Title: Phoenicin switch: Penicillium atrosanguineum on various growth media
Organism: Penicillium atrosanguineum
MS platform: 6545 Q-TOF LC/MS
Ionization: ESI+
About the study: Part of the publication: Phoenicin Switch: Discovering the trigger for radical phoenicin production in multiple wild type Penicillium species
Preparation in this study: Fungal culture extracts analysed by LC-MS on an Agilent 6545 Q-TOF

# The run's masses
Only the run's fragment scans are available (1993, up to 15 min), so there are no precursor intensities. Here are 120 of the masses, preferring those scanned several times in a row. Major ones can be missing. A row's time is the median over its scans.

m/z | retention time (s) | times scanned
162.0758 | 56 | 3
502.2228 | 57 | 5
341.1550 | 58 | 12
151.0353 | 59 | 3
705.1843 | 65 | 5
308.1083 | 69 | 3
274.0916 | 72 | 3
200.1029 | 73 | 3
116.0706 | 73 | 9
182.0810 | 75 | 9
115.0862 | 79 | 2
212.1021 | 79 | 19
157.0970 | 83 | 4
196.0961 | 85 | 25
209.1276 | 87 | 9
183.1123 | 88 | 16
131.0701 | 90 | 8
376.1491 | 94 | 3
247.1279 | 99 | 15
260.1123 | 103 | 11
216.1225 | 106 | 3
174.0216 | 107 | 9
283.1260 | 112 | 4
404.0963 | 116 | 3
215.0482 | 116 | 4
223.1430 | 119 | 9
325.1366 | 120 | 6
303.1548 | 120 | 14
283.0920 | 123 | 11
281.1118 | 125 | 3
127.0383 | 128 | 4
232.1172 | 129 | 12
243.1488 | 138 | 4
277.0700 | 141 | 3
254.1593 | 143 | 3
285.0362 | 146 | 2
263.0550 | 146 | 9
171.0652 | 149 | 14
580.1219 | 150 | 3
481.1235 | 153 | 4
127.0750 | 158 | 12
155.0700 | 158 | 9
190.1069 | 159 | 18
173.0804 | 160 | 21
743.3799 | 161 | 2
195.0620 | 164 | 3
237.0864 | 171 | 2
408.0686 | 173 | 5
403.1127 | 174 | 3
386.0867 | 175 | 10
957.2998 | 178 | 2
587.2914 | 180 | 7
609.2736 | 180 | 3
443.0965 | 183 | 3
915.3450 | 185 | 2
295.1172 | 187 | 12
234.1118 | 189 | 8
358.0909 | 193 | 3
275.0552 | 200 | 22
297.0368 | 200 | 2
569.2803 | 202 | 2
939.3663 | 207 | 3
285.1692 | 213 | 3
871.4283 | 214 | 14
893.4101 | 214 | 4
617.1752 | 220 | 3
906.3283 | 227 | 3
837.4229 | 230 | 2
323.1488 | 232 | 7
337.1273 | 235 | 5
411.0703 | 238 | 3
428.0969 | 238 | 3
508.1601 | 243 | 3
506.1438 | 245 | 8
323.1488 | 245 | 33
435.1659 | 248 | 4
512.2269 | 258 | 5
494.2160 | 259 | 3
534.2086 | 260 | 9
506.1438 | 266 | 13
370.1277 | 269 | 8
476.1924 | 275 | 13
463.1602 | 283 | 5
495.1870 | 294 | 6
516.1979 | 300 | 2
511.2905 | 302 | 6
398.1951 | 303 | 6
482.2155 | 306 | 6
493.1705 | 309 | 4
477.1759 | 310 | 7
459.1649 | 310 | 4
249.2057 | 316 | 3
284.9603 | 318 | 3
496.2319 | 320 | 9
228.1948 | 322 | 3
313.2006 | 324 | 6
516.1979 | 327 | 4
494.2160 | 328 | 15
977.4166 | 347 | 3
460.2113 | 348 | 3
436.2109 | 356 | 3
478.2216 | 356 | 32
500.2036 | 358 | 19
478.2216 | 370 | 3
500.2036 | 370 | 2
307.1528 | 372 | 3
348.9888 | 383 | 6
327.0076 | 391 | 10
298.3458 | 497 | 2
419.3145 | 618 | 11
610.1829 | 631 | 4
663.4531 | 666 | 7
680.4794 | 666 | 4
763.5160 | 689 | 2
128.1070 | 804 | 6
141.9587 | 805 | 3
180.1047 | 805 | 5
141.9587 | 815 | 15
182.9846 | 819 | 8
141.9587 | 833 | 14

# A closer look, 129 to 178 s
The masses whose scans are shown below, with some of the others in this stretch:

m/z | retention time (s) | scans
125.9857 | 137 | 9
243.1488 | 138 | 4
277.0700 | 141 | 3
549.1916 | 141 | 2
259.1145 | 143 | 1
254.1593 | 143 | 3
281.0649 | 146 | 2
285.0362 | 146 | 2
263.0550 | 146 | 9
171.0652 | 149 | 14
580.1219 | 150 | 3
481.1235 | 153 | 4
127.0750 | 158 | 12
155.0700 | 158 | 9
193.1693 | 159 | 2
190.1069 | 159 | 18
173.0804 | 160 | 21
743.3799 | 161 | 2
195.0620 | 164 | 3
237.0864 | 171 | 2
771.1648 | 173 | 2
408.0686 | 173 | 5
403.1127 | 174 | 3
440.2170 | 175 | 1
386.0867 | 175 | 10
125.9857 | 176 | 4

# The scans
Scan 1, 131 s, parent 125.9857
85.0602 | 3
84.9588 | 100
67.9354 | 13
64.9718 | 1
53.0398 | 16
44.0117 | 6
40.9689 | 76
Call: Likely inorganic or metal-containing ion. (p = 0.80)

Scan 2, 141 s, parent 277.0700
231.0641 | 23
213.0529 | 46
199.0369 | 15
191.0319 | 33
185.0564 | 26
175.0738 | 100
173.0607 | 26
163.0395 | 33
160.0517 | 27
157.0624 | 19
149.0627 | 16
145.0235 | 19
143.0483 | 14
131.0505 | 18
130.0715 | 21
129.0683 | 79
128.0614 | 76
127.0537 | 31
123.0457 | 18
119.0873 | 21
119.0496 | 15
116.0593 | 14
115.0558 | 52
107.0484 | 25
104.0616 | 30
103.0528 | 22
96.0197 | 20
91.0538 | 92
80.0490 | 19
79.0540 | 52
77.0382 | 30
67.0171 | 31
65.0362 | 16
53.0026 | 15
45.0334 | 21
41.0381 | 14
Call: C14H13O6+; most likely C14H12O6 as [M+H]+. No structure assigned. (p = 0.74).
Peaks:
41.0381 = C3H5+
45.0334 = C2H5O+
53.0026 = C3HO+
67.0171 = C4H3O+
77.0382 = C6H5+
79.0540 = C6H7+
91.0538 = C7H7+
96.0197 = C5H4O2+•
104.0616 = C8H8+•
107.0484 = C7H7O+
119.0496 = C8H7O+
127.0537 = C10H7+
128.0614 = C10H8+•
143.0483 = C10H7O+
160.0517 = C10H8O2+•
163.0395 = C9H7O3+
175.0738 = C11H11O2+
213.0529 = C13H9O3+ (loss of CH2O2 + H2O)
231.0641 = C13H11O4+ (loss of CH2O2)

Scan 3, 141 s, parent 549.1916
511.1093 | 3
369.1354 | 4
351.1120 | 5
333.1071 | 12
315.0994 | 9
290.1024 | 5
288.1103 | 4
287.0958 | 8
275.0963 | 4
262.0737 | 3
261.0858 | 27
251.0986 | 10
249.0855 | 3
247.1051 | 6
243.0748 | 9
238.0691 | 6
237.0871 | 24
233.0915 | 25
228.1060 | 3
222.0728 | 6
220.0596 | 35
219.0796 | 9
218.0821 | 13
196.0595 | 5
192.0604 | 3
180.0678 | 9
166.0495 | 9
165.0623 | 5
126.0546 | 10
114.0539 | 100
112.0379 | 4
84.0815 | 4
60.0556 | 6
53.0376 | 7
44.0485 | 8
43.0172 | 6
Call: Small ions: 114.0539 C5H8NO2+, 44.0485 C2H6N+, 43.0172 C2H3O+. No formula scored well. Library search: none.

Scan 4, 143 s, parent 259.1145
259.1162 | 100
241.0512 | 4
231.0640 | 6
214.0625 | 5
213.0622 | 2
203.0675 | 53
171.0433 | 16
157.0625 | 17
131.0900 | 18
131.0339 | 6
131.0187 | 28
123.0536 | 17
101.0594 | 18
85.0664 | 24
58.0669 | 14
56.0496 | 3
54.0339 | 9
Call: The ion is C10H20NaO6+. This ion alone may not settle the call.

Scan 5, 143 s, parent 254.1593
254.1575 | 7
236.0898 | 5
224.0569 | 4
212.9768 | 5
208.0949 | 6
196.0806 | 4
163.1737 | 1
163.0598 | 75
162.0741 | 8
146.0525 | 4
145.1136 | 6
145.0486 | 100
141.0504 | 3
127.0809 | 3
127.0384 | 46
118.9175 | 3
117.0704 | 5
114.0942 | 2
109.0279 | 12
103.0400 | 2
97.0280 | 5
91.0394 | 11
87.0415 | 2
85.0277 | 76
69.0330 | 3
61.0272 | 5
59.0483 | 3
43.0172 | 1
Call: C10H24NO6+; most likely C10H20O6 as [M+NH4]+. No structure assigned. Some main peaks are unassigned, so the spectrum may be mixed.

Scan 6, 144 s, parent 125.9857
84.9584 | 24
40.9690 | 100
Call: Likely inorganic or metal-containing ion. This scan alone may not settle the call. (p = 0.76)

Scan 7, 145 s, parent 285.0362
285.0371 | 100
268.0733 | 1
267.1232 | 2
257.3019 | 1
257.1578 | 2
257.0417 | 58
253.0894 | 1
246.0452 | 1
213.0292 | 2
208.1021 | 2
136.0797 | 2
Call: C13H10NaO6+; most likely C13H10O6 as [M+Na]+. No structure assigned. This ion alone may not settle the call. (p = 0.85).
Peaks:
257.0417 = C12H10NaO5+ (loss of CO)
285.0371 = precursor

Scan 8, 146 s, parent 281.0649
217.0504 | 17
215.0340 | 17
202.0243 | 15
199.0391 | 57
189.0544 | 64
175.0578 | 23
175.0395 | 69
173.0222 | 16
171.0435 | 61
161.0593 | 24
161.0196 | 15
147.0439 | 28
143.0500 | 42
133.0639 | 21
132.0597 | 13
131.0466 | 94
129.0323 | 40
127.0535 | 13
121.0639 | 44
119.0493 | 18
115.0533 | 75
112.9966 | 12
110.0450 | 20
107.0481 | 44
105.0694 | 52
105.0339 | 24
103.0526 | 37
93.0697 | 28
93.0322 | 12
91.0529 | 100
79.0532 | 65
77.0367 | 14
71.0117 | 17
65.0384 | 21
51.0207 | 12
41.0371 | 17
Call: C13H13O7+; most likely C13H12O7 as [M+H]+. No structure assigned. (p = 0.87).
Peaks:
65.0384 = C5H5+
71.0117 = C3H3O2+
79.0532 = C6H7+
91.0529 = C7H7+
93.0322 = C6H5O+
93.0697 = C7H9+
105.0339 = C7H5O+
105.0694 = C8H9+
107.0481 = C7H7O+
115.0533 = C9H7+
119.0493 = C8H7O+
121.0639 = C8H9O+
127.0535 = C10H7+
129.0323 = C9H5O+
133.0639 = C9H9O+
147.0439 = C9H7O2+
161.0593 = C10H9O2+
171.0435 = C11H7O2+
175.0395 = C10H7O3+
189.0544 = C11H9O3+ (loss of C2H4O4)
199.0391 = C12H7O3+
202.0243 = C11H6O4+•
215.0340 = C12H7O4+
217.0504 = C12H9O4+ (loss of CH2O2 + H2O)

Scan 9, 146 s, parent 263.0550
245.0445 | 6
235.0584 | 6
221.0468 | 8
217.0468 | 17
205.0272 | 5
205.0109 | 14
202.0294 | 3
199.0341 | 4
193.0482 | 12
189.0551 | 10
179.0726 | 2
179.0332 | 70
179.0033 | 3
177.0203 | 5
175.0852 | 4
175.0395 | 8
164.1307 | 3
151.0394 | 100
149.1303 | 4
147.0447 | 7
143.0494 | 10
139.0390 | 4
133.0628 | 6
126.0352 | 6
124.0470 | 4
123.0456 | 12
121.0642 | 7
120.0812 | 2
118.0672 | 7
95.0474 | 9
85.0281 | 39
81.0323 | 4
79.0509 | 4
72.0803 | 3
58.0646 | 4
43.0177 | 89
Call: Elutes with scan 7, and together they fit one molecule, C13H10O6, as [M+Na]+ there and [M+H]+ here. The ion is then C13H11O6+.
Possible structures for C13H10O6 [M+H]+ (probability):
CC1=CC(=O)C(=Cc2c(O)cc(C)oc2=O)C(=O)O1 0.24
Erubescenschromone A, CC1=CC(=O)C2(COc3cc(O)c(O)cc3C2=O)O1 0.05
something else 0.71
Peaks:
43.0177 = C2H3O+
85.0281 = C4H5O2+
143.0494 = C10H7O+
147.0447 = C9H7O2+
151.0394 = C8H7O3+
175.0395 = C10H7O3+ (loss of C3H4O3)
179.0332 = C9H7O4+ (loss of C4H4O2)
189.0551 = C11H9O3+ (loss of C2H2O3)
193.0482 = C10H9O4+ (loss of C3H2O2)
235.0584 = C12H11O5+ (loss of CO)
245.0445 = C13H9O5+ (loss of H2O)

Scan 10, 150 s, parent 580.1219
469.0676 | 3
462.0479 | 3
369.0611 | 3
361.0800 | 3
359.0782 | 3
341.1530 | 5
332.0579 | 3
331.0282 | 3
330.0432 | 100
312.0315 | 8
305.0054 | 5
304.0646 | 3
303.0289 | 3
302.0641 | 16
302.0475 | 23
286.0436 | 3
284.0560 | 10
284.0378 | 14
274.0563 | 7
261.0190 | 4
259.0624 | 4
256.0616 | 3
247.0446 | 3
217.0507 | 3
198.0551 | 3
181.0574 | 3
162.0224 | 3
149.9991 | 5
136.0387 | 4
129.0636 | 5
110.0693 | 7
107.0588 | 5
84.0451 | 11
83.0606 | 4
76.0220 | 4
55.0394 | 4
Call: Best ion formula, uncertain: C24H26N3O12S+. (p = 0.74).
Peaks:
84.0451 = C4H6NO+
136.0387 = C7H6NO2+
259.0624 = C11H15O5S+
274.0563 = C10H12NO8+

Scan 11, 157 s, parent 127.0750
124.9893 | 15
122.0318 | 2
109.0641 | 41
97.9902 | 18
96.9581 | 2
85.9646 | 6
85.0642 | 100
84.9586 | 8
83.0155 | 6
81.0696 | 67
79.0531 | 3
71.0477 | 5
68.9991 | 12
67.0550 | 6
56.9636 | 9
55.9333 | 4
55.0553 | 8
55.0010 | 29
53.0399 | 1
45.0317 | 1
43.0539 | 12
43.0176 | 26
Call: C7H11O2+; most likely C7H10O2 as [M+H]+. No structure assigned. This scan alone may not settle the call. (p = 0.80).
Peaks:
43.0176 = C2H3O+ (loss of C5H8O)
43.0539 = C3H7+ (loss of C4H4O2)
67.0550 = C5H7+ (loss of C2H4O2)
81.0696 = C6H9+ (loss of CH2O2)
85.0642 = C5H9O+ (loss of C2H2O)
109.0641 = C7H9O+ (loss of H2O)

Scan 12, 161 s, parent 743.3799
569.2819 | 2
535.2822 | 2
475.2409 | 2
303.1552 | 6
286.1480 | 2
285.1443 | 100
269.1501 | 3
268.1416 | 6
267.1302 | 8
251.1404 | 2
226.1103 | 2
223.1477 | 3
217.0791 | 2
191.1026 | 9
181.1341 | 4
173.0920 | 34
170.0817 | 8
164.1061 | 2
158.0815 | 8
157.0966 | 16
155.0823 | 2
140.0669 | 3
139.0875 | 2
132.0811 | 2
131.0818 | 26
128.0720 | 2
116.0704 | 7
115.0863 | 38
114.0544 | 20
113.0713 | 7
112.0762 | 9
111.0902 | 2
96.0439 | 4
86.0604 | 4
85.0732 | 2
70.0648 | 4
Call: Ranked ion formulas (unconfirmed): C33H55N6O13+, score 0.64. If right, neutral C33H54N6O13, [M+H]+. Assuming C33H55N6O13+: fragments: 267.1302 C8H19N4O6+, 173.0920 C7H13N2O3+, 170.0817 C8H12NO3+, 158.0815 C7H12NO3+, 157.0966 C7H13N2O2+, 131.0818 C5H11N2O2+, 116.0704 C5H10NO2+, 115.0863 C5H11N2O+, 114.0544 C5H8NO2+, 113.0713 C5H9N2O+, 112.0762 C6H10NO+, 96.0439 C5H6NO+, 70.0648 C4H8N+. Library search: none.

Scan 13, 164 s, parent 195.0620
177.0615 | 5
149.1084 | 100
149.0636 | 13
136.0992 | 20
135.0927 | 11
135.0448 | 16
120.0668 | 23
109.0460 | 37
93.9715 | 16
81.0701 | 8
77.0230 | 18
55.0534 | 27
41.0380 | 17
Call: Best ion formula, uncertain: C8H12NaO4+. This ion alone may not settle the call. Some main peaks are unassigned, so the spectrum may be mixed.

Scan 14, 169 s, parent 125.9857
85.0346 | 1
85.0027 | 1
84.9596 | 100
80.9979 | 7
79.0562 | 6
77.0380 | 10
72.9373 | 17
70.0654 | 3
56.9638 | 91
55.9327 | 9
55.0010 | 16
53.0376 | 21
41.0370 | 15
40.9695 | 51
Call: Likely inorganic or metal-containing ion. (p = 0.80)

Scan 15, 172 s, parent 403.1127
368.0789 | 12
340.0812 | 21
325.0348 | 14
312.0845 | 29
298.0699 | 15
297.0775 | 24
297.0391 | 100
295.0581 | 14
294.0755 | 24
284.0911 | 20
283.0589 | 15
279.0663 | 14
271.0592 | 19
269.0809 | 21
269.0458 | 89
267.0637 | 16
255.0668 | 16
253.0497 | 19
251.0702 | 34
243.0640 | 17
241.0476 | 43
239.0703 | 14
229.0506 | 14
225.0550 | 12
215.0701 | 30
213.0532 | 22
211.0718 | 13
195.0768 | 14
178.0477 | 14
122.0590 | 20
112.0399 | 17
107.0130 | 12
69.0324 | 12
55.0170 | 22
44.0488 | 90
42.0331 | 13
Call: Likely metal adduct ion. (p = 0.58)

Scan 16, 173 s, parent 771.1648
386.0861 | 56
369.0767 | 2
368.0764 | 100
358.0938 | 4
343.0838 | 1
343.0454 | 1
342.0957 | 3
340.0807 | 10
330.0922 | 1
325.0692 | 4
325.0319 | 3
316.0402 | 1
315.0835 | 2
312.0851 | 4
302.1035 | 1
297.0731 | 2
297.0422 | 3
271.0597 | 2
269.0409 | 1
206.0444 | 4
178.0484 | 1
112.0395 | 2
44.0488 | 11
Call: Best ion formula, uncertain: C38H31N2O16+. (p = 0.51).
Peaks:
44.0488 = C2H6N+
340.0807 = C18H14NO6+
368.0764 = C19H14NO7+
386.0861 = C19H16NO8+

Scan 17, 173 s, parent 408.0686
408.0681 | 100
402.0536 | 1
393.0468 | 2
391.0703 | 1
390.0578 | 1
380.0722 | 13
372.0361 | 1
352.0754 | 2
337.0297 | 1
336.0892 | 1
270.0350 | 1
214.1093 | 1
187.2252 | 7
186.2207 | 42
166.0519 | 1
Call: The ion is C19H15NNaO8+. This ion alone may not settle the call.

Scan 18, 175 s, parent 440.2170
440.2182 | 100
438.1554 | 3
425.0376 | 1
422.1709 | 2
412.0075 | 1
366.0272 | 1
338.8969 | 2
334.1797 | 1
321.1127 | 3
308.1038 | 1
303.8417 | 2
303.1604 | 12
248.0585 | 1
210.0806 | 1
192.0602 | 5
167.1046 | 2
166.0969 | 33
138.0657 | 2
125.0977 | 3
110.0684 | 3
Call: Ranked ion formulas (unconfirmed): C24H30N3O5+, score 0.33. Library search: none.

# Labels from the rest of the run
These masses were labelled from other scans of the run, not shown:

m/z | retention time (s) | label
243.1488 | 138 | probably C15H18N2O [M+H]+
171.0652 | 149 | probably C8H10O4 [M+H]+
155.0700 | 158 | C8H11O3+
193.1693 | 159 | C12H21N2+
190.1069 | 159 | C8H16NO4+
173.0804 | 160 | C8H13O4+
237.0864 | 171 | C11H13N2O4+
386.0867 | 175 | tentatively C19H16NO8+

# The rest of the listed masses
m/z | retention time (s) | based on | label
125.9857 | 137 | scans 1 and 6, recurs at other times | probably an inorganic or metal-containing ion (perhaps background, or a peak's tail)
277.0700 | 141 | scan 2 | probably C14H12O6 [M+H]+
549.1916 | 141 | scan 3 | not assigned
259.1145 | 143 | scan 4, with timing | probably [M+Na]+ of the molecule that gives 254.1593 (C10H20O6)
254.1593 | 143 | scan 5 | probably C10H20O6 [M+NH4]+ (the spectrum may be mixed)
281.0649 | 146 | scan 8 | probably C13H12O7 [M+H]+
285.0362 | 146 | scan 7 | probably C13H10O6 [M+Na]+
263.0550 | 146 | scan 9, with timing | probably [M+H]+ of the molecule that gives 285.0362 (C13H10O6)
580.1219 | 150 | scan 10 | tentatively C24H26N3O12S+
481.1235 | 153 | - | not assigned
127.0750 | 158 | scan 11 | probably C7H10O2 [M+H]+
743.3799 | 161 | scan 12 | not assigned
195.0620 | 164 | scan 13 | tentatively C8H12NaO4+ (the spectrum may be mixed)
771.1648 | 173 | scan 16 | tentatively C38H31N2O16+
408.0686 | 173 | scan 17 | probably C19H15NNaO8+
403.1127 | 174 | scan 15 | probably a metal adduct ion
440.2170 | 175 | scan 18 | not assigned
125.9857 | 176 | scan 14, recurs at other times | probably an inorganic or metal-containing ion (perhaps background, or a peak's tail)

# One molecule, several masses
- At 143 s, 2 masses probably come from one molecule, C10H20O6: 254.1593 [M+NH4]+ and 259.1145 [M+Na]+.
- At 146 s, 2 masses probably come from one molecule, C13H10O6: 285.0362 [M+Na]+ and 263.0550 [M+H]+.